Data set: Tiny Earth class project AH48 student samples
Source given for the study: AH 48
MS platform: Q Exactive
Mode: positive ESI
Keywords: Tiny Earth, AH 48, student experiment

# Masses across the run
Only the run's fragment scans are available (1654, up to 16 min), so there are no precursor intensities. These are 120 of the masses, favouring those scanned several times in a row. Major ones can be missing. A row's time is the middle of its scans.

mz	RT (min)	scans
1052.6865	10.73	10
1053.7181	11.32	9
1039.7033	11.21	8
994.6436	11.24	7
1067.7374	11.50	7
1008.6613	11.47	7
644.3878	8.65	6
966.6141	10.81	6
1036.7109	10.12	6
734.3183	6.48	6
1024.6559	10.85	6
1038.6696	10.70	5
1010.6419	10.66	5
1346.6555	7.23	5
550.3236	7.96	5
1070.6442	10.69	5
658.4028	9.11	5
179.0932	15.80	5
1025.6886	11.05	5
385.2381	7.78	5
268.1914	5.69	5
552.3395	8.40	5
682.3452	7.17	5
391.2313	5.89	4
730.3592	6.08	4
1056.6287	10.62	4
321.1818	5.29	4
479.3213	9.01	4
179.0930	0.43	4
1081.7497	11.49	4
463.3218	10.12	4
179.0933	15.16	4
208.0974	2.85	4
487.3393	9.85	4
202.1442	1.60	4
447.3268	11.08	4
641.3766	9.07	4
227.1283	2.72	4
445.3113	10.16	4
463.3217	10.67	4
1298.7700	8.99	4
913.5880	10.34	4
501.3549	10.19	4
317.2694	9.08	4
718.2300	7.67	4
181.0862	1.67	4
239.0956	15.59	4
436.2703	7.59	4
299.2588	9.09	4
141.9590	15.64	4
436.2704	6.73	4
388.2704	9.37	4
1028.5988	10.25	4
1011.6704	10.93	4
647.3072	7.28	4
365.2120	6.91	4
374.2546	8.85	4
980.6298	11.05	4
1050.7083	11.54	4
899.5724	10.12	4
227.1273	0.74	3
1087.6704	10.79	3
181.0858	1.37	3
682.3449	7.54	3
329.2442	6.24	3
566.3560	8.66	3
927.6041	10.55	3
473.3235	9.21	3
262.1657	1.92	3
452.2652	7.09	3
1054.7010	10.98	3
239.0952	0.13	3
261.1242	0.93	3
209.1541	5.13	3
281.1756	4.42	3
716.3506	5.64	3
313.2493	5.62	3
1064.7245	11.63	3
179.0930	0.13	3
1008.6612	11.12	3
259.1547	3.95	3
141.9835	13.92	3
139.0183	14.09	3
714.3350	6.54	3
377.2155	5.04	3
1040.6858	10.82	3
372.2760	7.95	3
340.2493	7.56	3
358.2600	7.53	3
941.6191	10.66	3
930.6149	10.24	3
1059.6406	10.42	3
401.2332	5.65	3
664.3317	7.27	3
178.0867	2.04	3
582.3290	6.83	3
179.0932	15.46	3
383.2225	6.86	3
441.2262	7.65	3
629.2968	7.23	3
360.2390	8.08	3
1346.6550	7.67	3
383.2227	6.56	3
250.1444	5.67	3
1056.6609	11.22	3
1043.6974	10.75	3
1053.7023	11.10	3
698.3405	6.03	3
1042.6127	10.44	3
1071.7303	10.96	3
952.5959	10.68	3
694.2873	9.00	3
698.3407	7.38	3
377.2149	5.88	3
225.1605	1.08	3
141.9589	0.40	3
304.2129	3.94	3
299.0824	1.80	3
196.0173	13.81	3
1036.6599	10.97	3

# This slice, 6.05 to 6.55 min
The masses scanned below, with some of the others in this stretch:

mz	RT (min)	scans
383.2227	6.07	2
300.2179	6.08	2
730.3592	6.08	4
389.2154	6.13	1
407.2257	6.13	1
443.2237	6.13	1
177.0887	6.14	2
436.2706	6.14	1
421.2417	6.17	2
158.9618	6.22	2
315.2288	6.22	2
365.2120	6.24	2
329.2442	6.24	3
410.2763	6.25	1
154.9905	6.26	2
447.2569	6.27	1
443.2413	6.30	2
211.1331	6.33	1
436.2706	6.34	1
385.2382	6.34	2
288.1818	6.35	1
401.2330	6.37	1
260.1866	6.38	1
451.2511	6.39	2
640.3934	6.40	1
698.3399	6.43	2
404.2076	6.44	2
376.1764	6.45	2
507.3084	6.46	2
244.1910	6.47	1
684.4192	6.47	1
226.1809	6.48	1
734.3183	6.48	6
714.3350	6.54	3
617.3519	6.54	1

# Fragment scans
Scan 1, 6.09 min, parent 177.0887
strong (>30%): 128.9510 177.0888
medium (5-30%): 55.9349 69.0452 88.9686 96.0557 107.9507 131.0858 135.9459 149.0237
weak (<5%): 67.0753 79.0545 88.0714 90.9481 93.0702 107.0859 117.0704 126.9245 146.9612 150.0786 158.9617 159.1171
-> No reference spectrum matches. No confident formula. By mass alone: 107.0859 C8H11+, 96.0557 C4H6N3+, 93.0702 C7H9+, 79.0545 C6H7+, 69.0452 C3H5N2+.

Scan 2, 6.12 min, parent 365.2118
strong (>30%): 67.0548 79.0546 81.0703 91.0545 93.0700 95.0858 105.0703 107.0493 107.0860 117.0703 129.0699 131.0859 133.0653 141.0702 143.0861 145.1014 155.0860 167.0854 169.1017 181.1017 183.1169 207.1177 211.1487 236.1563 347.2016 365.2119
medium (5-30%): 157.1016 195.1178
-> The ion is C24H29O3+. Estimated probability 1.00.
Peak formulas, by exact mass:
  67.0548 C5H7+
  79.0546 C6H7+
  81.0703 C6H9+
  91.0545 C7H7+
  93.0700 C7H9+
  95.0858 C7H11+
  105.0703 C8H9+
  107.0493 C7H7O+
  107.0860 C8H11+
  117.0703 C9H9+
  129.0699 C10H9+
  131.0859 C10H11+
  133.0653 C9H9O+
  141.0702 C11H9+
  143.0861 C11H11+
  145.1014 C11H13+
  155.0860 C12H11+
  157.1016 C12H13+
  167.0854 C13H11+ loss of C11H18O3
  169.1017 C13H13+ loss of C11H16O3
  181.1017 C14H13+ loss of C10H16O3
  183.1169 C14H15+ loss of C10H14O3
  195.1178 C15H15+ loss of C9H14O3
  207.1177 C16H15+ loss of C8H14O3
  211.1487 C16H19+ loss of C8H10O3
  236.1563 C18H20+•
  347.2016 C24H27O2+ loss of H2O
  365.2119 C24H29O3+ precursor

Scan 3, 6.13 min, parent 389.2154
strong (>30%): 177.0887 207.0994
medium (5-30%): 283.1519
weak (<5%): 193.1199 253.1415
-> Likely formula C15H28N6O6 ([M+H]+, ion C15H29N6O6+). Estimated probability 0.88.
Peak formulas, by exact mass:
  177.0887 C7H9N6+
  207.0994 C8H11N6O+
  253.1415 C10H17N6O2+ loss of C5H12O4
  283.1519 C11H19N6O3+ loss of C4H10O3
Ranked candidates for C15H28N6O6 [M+H]+:
  COCN(COC)c1nc(N(COC)COC)nc(N2COC(C)OC2)n1 10%
  COCN(COC)c1nc(N(COC)COC)nc(N(COC)C(C)=O)n1 (in silico) 3%
  something else 87%

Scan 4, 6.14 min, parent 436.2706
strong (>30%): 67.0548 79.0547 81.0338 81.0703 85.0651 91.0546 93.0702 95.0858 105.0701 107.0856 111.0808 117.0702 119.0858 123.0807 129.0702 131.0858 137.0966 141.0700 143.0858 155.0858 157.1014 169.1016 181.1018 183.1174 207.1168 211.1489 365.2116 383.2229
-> Likely formula C24H34O6 ([M+NH4]+, ion C24H38NO6+). Estimated probability 0.91.
Peak formulas, by exact mass:
  67.0548 C5H7+
  79.0547 C6H7+
  81.0338 C5H5O+
  81.0703 C6H9+
  85.0651 C5H9O+
  91.0546 C7H7+
  93.0702 C7H9+
  95.0858 C7H11+
  105.0701 C8H9+
  107.0856 C8H11+
  111.0808 C7H11O+
  117.0702 C9H9+
  119.0858 C9H11+
  123.0807 C8H11O+
  129.0702 C10H9+
  131.0858 C10H11+
  137.0966 C9H13O+
  141.0700 C11H9+
  143.0858 C11H11+
  155.0858 C12H11+
  157.1014 C12H13+
  169.1016 C13H13+
  181.1018 C14H13+
  183.1174 C14H15+
  207.1168 C16H15+
  211.1489 C16H19+
  365.2116 C24H29O3+
  383.2229 C24H31O4+ loss of 2 H2O + NH3
Ranked candidates for C24H34O6 [M+NH4]+:
  Gageomacrolactin 1, CC1CCCC=CC=CC(O)CC(O)CC2OC2C=CC(O)CC=CC=CC(=O)O1 6%
  Wortmannilactone A, CC(O)CC1CC=CC=CC=CC(O)CC(O)CC(O)CC=CC=CC=CC(=O)O1 4%
  Wortmannilactone C, CC(O)CC1CC(O)C=CC=CC=CCC(O)CC(O)CC=CC=CC=CC(=O)O1 3%
  something else 87%

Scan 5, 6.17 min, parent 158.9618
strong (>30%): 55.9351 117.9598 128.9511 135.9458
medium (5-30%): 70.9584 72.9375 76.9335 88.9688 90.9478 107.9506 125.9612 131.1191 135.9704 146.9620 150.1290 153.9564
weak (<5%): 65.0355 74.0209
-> Reads as salt cluster ion. Estimated probability 0.80.

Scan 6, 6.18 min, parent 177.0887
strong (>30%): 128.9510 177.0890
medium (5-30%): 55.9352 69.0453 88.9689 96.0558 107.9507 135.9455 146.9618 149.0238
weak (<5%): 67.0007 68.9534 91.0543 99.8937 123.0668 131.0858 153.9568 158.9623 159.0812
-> Tentative composition C7H9N6+. This spectrum alone may not be enough to confirm it.

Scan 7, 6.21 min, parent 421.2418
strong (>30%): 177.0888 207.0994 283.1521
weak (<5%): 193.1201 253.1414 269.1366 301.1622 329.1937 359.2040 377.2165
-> [M+H]+ of C16H32N6O7, probably COCOCN(COC)c1nc(N(COC)COC)nc(N(COC)COC)n1. Estimated probability 0.76.
Peak formulas, by exact mass:
  177.0888 C7H9N6+
  207.0994 C8H11N6O+
  329.1937 C13H25N6O4+ loss of C3H8O3
Ranked candidates for C16H32N6O7 [M+H]+:
  COCOCN(COC)c1nc(N(COC)COC)nc(N(COC)COC)n1 76%
  something else 24%

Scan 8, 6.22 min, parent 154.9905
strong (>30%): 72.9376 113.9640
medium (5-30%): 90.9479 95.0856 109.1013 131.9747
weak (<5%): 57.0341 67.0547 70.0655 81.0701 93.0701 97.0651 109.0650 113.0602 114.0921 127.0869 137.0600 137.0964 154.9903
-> Reads as inorganic or metal-containing ion. Estimated probability 0.80.

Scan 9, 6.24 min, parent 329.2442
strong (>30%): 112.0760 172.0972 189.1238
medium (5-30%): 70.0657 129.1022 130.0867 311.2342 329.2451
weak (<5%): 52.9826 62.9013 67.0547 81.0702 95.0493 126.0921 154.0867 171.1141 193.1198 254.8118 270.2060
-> Likely formula C17H32N2O4 ([M+H]+, ion C17H33N2O4+). Estimated probability 0.80. Class: Carboxylic acids and derivatives.
Peak formulas, by exact mass:
  70.0657 C4H8N+
  112.0760 C6H10NO+
  129.1022 C6H13N2O+
  130.0867 C6H12NO2+ loss of C11H21NO2
  154.0867 C8H12NO2+ loss of C9H21NO2
  172.0972 C8H14NO3+ loss of C9H19NO
  189.1238 C8H17N2O3+ loss of C9H16O
  311.2342 C17H31N2O3+ loss of H2O
  329.2451 C17H33N2O4+ precursor

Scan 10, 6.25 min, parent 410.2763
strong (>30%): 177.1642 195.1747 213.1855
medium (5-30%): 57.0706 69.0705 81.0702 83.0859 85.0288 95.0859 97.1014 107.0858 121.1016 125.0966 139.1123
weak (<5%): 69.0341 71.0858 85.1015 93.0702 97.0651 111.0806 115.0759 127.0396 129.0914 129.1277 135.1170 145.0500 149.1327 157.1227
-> Likely CC(O)CCC1C(COC2OC(CO)C(O)C(O)C2O)CC(O)CC1(C)C or a close isomer (C19H36O8, [M+NH4]+). Estimated probability 0.77.
Peak formulas, by exact mass:
  57.0706 C4H9+
  69.0705 C5H9+
  71.0858 C5H11+
  81.0702 C6H9+
  83.0859 C6H11+
  85.0288 C4H5O2+
  85.1015 C6H13+
  95.0859 C7H11+
  97.1014 C7H13+
  107.0858 C8H11+
  121.1016 C9H13+
  125.0966 C8H13O+
  127.0396 C6H7O3+
  135.1170 C10H15+
  139.1123 C9H15O+
  157.1227 C9H17O2+
  177.1642 C13H21+
  195.1747 C13H23O+
  213.1855 C13H25O2+ loss of C6H15NO6
Ranked candidates for C19H36O8 [M+NH4]+:
  CC(O)CCC1C(COC2OC(CO)C(O)C(O)C2O)CC(O)CC1(C)C 13%
  iso-dihydrodendranthemoside A, CC(O)CCC1(O)C(C)CC(OC2OC(CO)C(O)C(O)C2O)CC1(C)C 3%
  something else 84%

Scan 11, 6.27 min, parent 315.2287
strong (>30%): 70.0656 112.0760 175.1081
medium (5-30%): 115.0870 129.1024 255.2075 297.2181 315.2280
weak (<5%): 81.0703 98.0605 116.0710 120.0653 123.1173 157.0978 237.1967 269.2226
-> Likely formula C16H30N2O4 ([M+H]+, ion C16H31N2O4+). Estimated probability 0.97. Class: Carboxylic acids and derivatives.
Peak formulas, by exact mass:
  70.0656 C4H8N+
  112.0760 C6H10NO+
  115.0870 C5H11N2O+
  129.1024 C6H13N2O+ loss of C10H18O3
  175.1081 C7H15N2O3+ loss of C9H16O
  255.2075 C14H27N2O2+ loss of C2H4O2
  297.2181 C16H29N2O3+ loss of H2O
  315.2280 C16H31N2O4+ precursor
Ranked candidates for C16H30N2O4 [M+H]+:
  CCCCCCCCC(=O)NC(CCCNC(C)=O)C(=O)O (in silico) 7%
  CCCCCCCCC(=O)NCCCC(NC(C)=O)C(=O)O (in silico) 5%
  something else 88%

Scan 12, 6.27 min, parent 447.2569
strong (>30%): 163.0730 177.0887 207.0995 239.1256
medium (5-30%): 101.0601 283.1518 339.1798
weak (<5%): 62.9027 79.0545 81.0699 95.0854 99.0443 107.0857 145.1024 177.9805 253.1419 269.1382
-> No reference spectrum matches. Tentative formulas, best first: C20H40NaO9+, score 0.24. By mass alone: 101.0601 C5H9O2+.

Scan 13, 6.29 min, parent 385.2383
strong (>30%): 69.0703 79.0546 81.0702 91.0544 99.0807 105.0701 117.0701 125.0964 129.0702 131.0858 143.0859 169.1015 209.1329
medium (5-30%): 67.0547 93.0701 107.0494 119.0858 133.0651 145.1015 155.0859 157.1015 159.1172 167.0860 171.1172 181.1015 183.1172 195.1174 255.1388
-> The ion is C24H33O4+. Estimated probability 1.00.
Peak formulas, by exact mass:
  67.0547 C5H7+
  69.0703 C5H9+
  79.0546 C6H7+
  81.0702 C6H9+
  91.0544 C7H7+
  93.0701 C7H9+
  99.0807 C6H11O+
  105.0701 C8H9+
  107.0494 C7H7O+
  117.0701 C9H9+
  119.0858 C9H11+
  125.0964 C8H13O+
  129.0702 C10H9+
  131.0858 C10H11+
  133.0651 C9H9O+
  143.0859 C11H11+
  145.1015 C11H13+
  155.0859 C12H11+
  157.1015 C12H13+
  159.1172 C12H15+
  167.0860 C13H11+
  169.1015 C13H13+
  171.1172 C13H15+
  181.1015 C14H13+
  183.1172 C14H15+
  195.1174 C15H15+ loss of C9H18O4
  209.1329 C16H17+ loss of C8H16O4
  255.1388 C17H19O2+ loss of C7H14O2

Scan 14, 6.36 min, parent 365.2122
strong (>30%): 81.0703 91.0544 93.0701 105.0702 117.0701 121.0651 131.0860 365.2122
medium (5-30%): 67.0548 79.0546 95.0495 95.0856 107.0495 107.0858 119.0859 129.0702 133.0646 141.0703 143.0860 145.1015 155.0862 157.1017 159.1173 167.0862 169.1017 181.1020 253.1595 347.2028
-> The ion is C24H29O3+. May be an in-source fragment. Estimated probability 1.00.
Peak formulas, by exact mass:
  67.0548 C5H7+
  79.0546 C6H7+
  81.0703 C6H9+
  91.0544 C7H7+
  93.0701 C7H9+
  95.0495 C6H7O+
  95.0856 C7H11+
  105.0702 C8H9+
  107.0495 C7H7O+
  107.0858 C8H11+
  117.0701 C9H9+
  119.0859 C9H11+
  121.0651 C8H9O+
  129.0702 C10H9+
  131.0860 C10H11+
  133.0646 C9H9O+
  141.0703 C11H9+
  143.0860 C11H11+
  145.1015 C11H13+
  155.0862 C12H11+
  157.1017 C12H13+
  159.1173 C12H15+
  167.0862 C13H11+ loss of C11H18O3
  169.1017 C13H13+ loss of C11H16O3
  181.1020 C14H13+ loss of C10H16O3
  253.1595 C18H21O+ loss of C6H8O2
  347.2028 C24H27O2+ loss of H2O
  365.2122 C24H29O3+ precursor

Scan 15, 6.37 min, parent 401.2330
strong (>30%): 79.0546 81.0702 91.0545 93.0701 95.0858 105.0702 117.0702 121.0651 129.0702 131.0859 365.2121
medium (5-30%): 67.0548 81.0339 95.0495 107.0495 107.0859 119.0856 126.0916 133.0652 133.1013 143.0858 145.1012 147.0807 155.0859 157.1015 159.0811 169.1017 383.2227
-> Likely formula C24H32O5 ([M+H]+, ion C24H33O5+). Estimated probability 0.82.
Peak formulas, by exact mass:
  67.0548 C5H7+
  79.0546 C6H7+
  81.0339 C5H5O+
  81.0702 C6H9+
  91.0545 C7H7+
  93.0701 C7H9+
  95.0495 C6H7O+
  95.0858 C7H11+
  105.0702 C8H9+
  107.0495 C7H7O+
  107.0859 C8H11+
  117.0702 C9H9+
  119.0856 C9H11+
  121.0651 C8H9O+
  129.0702 C10H9+
  131.0859 C10H11+
  133.0652 C9H9O+
  133.1013 C10H13+
  143.0858 C11H11+
  145.1012 C11H13+
  147.0807 C10H11O+
  155.0859 C12H11+
  157.1015 C12H13+
  159.0811 C11H11O+
  169.1017 C13H13+
  365.2121 C24H29O3+ loss of 2 H2O
  383.2227 C24H31O4+ loss of H2O

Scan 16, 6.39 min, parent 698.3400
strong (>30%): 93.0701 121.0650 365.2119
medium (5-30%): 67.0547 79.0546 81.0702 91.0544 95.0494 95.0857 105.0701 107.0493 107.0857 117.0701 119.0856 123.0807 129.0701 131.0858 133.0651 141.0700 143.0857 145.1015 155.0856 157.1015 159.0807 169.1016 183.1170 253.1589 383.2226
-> Likely formula C34H48O14 ([M+NH4]+, ion C34H52NO14+). Estimated probability 0.94.
Peak formulas, by exact mass:
  67.0547 C5H7+
  79.0546 C6H7+
  81.0702 C6H9+
  91.0544 C7H7+
  93.0701 C7H9+
  95.0494 C6H7O+
  95.0857 C7H11+
  105.0701 C8H9+
  107.0493 C7H7O+
  107.0857 C8H11+
  117.0701 C9H9+
  119.0856 C9H11+
  121.0650 C8H9O+
  123.0807 C8H11O+
  129.0701 C10H9+
  131.0858 C10H11+
  133.0651 C9H9O+
  141.0700 C11H9+
  143.0857 C11H11+
  145.1015 C11H13+
  155.0856 C12H11+
  157.1015 C12H13+
  159.0807 C11H11O+
  169.1016 C13H13+
  183.1170 C14H15+
  253.1589 C18H21O+
  365.2119 C24H29O3+
  383.2226 C24H31O4+

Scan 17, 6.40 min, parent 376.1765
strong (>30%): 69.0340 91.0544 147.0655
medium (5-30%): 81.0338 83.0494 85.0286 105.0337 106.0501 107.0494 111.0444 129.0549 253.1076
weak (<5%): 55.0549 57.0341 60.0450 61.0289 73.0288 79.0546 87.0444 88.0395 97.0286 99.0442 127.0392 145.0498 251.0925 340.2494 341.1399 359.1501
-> Likely formula C20H22O6 ([M+NH4]+, ion C20H26NO6+). Estimated probability 0.99.
Peak formulas, by exact mass:
  69.0340 C4H5O+
  81.0338 C5H5O+
  83.0494 C5H7O+
  85.0286 C4H5O2+
  91.0544 C7H7+
  105.0337 C7H5O+
  107.0494 C7H7O+
  111.0444 C6H7O2+
  129.0549 C6H9O3+
  147.0655 C6H11O4+
  253.1076 C13H17O5+ loss of C7H9NO
Ranked candidates for C20H22O6 [M+NH4]+:
  OCC(O)C1OC(c2ccccc2)OC2COC(c3ccccc3)OC21 15%
  OCC1OC(c2ccccc2)OC2C(CO)OC(c3ccccc3)OC12 9%
  OCC1OC(c2ccccc2)OCC(O)C2OC(c3ccccc3)OC12 6%
  OC1COC(c2ccccc2)OCC2OC(c3ccccc3)OC2C1O 5%
  OC1COC(c2ccccc2)OC(C2COC(c3ccccc3)O2)C1O 5%
  something else 60%

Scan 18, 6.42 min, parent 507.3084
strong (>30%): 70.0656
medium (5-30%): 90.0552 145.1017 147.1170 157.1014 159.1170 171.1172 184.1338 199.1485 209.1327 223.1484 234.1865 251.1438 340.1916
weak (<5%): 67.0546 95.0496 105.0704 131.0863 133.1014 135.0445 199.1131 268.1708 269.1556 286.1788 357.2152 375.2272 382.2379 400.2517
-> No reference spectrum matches. Tentative formulas, best first: C27H43N2O7+, score 0.48. By mass alone: 171.1172 C13H15+, 159.1170 C12H15+, 157.1014 C12H13+, 147.1170 C11H15+, 145.1017 C11H13+, 90.0552 C3H8NO2+, 70.0656 C4H8N+. Often a marker: 70.0656 (proline immonium); isomers are possible.

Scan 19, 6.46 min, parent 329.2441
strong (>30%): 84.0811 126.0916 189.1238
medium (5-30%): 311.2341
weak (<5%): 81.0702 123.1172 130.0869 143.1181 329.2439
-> Likely formula C17H32N2O4 ([M+H]+, ion C17H33N2O4+). Estimated probability 1.00. Class: Carboxylic acids and derivatives.
Peak formulas, by exact mass:
  84.0811 C5H10N+
  126.0916 C7H12NO+
  143.1181 C7H15N2O+ loss of C10H18O3
  189.1238 C8H17N2O3+ loss of C9H16O
  311.2341 C17H31N2O3+ loss of H2O
  329.2439 C17H33N2O4+ precursor

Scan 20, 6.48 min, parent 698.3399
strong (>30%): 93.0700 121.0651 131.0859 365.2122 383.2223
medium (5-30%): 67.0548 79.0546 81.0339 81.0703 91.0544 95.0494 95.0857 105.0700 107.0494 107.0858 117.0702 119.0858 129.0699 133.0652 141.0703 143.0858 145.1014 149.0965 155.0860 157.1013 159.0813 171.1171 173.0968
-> Likely formula C34H48O14 ([M+NH4]+, ion C34H52NO14+). Estimated probability 0.95.
Peak formulas, by exact mass:
  67.0548 C5H7+
  79.0546 C6H7+
  81.0339 C5H5O+
  81.0703 C6H9+
  91.0544 C7H7+
  93.0700 C7H9+
  95.0494 C6H7O+
  95.0857 C7H11+
  105.0700 C8H9+
  107.0494 C7H7O+
  107.0858 C8H11+
  117.0702 C9H9+
  119.0858 C9H11+
  121.0651 C8H9O+
  129.0699 C10H9+
  131.0859 C10H11+
  133.0652 C9H9O+
  141.0703 C11H9+
  143.0858 C11H11+
  145.1014 C11H13+
  149.0965 C10H13O+
  155.0860 C12H11+
  157.1013 C12H13+
  159.0813 C11H11O+
  171.1171 C13H15+
  173.0968 C12H13O+
  365.2122 C24H29O3+
  383.2223 C24H31O4+

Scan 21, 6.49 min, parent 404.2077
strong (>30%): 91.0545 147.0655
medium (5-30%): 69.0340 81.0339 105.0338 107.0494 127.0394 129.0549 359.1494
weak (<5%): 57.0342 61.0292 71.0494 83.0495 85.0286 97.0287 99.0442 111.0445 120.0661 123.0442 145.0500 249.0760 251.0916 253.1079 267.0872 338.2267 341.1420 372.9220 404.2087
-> The ion is C22H30NO6+. Estimated probability 0.94.
Peak formulas, by exact mass:
  69.0340 C4H5O+
  81.0339 C5H5O+
  83.0495 C5H7O+
  85.0286 C4H5O2+
  91.0545 C7H7+
  97.0287 C5H5O2+
  105.0338 C7H5O+
  107.0494 C7H7O+
  111.0445 C6H7O2+
  127.0394 C6H7O3+
  129.0549 C6H9O3+
  147.0655 C6H11O4+
  253.1079 C13H17O5+ loss of C9H13NO
  359.1494 C20H23O6+ loss of C2H7N
  404.2087 C22H30NO6+ precursor

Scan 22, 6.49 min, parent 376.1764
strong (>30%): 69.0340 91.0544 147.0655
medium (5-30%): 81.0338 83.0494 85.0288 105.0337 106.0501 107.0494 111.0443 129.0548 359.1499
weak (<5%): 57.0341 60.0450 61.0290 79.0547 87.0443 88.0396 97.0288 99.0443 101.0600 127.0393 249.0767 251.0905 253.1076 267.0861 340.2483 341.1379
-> Likely formula C20H22O6 ([M+NH4]+, ion C20H26NO6+). Estimated probability 0.99.
Peak formulas, by exact mass:
  69.0340 C4H5O+
  81.0338 C5H5O+
  83.0494 C5H7O+
  85.0288 C4H5O2+
  91.0544 C7H7+
  105.0337 C7H5O+
  107.0494 C7H7O+
  111.0443 C6H7O2+
  129.0548 C6H9O3+
  147.0655 C6H11O4+
  253.1076 C13H17O5+ loss of C7H9NO
  359.1499 C20H23O6+ loss of NH3
Ranked candidates for C20H22O6 [M+NH4]+:
  OCC(O)C1OC(c2ccccc2)OC2COC(c3ccccc3)OC21 15%
  OCC1OC(c2ccccc2)OC2C(CO)OC(c3ccccc3)OC12 9%
  OCC1OC(c2ccccc2)OCC(O)C2OC(c3ccccc3)OC12 6%
  OC1COC(c2ccccc2)OCC2OC(c3ccccc3)OC2C1O 5%
  OC1COC(c2ccccc2)OC(C2COC(c3ccccc3)O2)C1O 5%
  something else 60%

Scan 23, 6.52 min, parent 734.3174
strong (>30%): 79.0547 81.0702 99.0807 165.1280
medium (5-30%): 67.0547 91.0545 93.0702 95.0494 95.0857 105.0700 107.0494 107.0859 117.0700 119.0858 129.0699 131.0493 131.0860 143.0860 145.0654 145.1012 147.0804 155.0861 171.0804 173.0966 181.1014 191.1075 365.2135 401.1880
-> Elutes with scan 17, and together they fit one molecule, C20H22O6, as [M+NH4]+ there and [2M+NH4]+ here. That would make the ion C40H48NO12+.
Peak formulas, by exact mass:
  67.0547 C5H7+
  79.0547 C6H7+
  81.0702 C6H9+
  91.0545 C7H7+
  93.0702 C7H9+
  95.0494 C6H7O+
  95.0857 C7H11+
  99.0807 C6H11O+
  105.0700 C8H9+
  107.0494 C7H7O+
  107.0859 C8H11+
  117.0700 C9H9+
  119.0858 C9H11+
  129.0699 C10H9+
  131.0493 C9H7O+
  131.0860 C10H11+
  143.0860 C11H11+
  145.0654 C10H9O+
  145.1012 C11H13+
  147.0804 C10H11O+
  155.0861 C12H11+
  165.1280 C11H17O+
  171.0804 C12H11O+
  173.0966 C12H13O+
  181.1014 C14H13+
  191.1075 C12H15O2+
  365.2135 C24H29O3+

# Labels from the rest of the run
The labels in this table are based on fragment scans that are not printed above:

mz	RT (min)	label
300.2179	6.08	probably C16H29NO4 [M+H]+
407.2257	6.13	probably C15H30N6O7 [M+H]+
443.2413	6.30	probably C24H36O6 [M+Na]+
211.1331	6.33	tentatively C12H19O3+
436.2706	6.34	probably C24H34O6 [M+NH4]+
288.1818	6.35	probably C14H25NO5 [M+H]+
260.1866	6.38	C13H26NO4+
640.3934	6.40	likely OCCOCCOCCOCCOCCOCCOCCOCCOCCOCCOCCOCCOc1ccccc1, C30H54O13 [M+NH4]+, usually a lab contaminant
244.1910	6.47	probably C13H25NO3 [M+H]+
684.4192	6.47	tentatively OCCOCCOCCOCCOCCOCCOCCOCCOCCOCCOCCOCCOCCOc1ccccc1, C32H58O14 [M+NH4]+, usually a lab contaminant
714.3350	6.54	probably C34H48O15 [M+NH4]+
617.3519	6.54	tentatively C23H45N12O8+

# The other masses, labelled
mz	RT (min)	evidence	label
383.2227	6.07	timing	probably [M+H-2H2O]+ of the molecule that gives 436.2706 (C24H34O6)
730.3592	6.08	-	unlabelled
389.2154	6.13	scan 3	probably C15H28N6O6 [M+H]+
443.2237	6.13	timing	probably [M+Na]+ of the molecule that gives 421.2417 (likely COCOCN(COC)c1nc(N(COC)COC)nc(N(COC)COC)n1), usually a lab contaminant
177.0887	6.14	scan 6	tentatively C7H9N6+
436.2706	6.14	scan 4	probably C24H34O6 [M+NH4]+
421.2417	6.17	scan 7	likely COCOCN(COC)c1nc(N(COC)COC)nc(N(COC)COC)n1, C16H32N6O7 [M+H]+, usually a lab contaminant
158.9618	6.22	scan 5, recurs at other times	probably a salt cluster ion (perhaps background, or a peak's tail)
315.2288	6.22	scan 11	probably C16H30N2O4 [M+H]+
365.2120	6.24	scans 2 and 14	C24H29O3+
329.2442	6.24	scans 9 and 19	probably C17H32N2O4 [M+H]+
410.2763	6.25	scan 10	likely CC(O)CCC1C(COC2OC(CO)C(O)C(O)C2O)CC(O)CC1(C)C or an isomer, C19H36O8 [M+NH4]+
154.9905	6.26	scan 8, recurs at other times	probably an inorganic or metal-containing ion (perhaps background, or a peak's tail)
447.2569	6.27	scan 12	unlabelled
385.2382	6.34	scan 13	C24H33O4+
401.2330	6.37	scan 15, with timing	probably [M+H-H2O]+ of the molecule that gives 436.2706 (C24H34O6)
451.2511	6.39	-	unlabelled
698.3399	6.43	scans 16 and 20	probably C34H48O14 [M+NH4]+
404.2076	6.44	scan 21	C22H30NO6+
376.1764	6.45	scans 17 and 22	probably C20H22O6 [M+NH4]+
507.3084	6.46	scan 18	unlabelled
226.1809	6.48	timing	probably [M+H-H2O]+ of the molecule that gives 244.1910 (C13H25NO3)
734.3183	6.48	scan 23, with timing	probably [2M+NH4]+ of the molecule that gives 376.1764 (C20H22O6)

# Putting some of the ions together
- At 6.14 min, 2 masses probably come from one molecule, C24H34O6: 436.2706 [M+NH4]+ and 383.2227 [M+H-2H2O]+.
- At 6.17 min, 2 masses probably come from one molecule, likely COCOCN(COC)c1nc(N(COC)COC)nc(N(COC)COC)n1 (C16H32N6O7), usually a lab contaminant: 421.2417 [M+H]+ and 443.2237 [M+Na]+.
- At 6.34 min, 2 masses probably come from one molecule, C24H34O6: 436.2706 [M+NH4]+ and 401.2330 [M+H-H2O]+.
- At 6.45 min, 2 masses probably come from one molecule, C20H22O6: 376.1764 [M+NH4]+ and 734.3183 [2M+NH4]+.
- At 6.47 min, 2 masses probably come from one molecule, C13H25NO3: 244.1910 [M+H]+ and 226.1809 [M+H-H2O]+.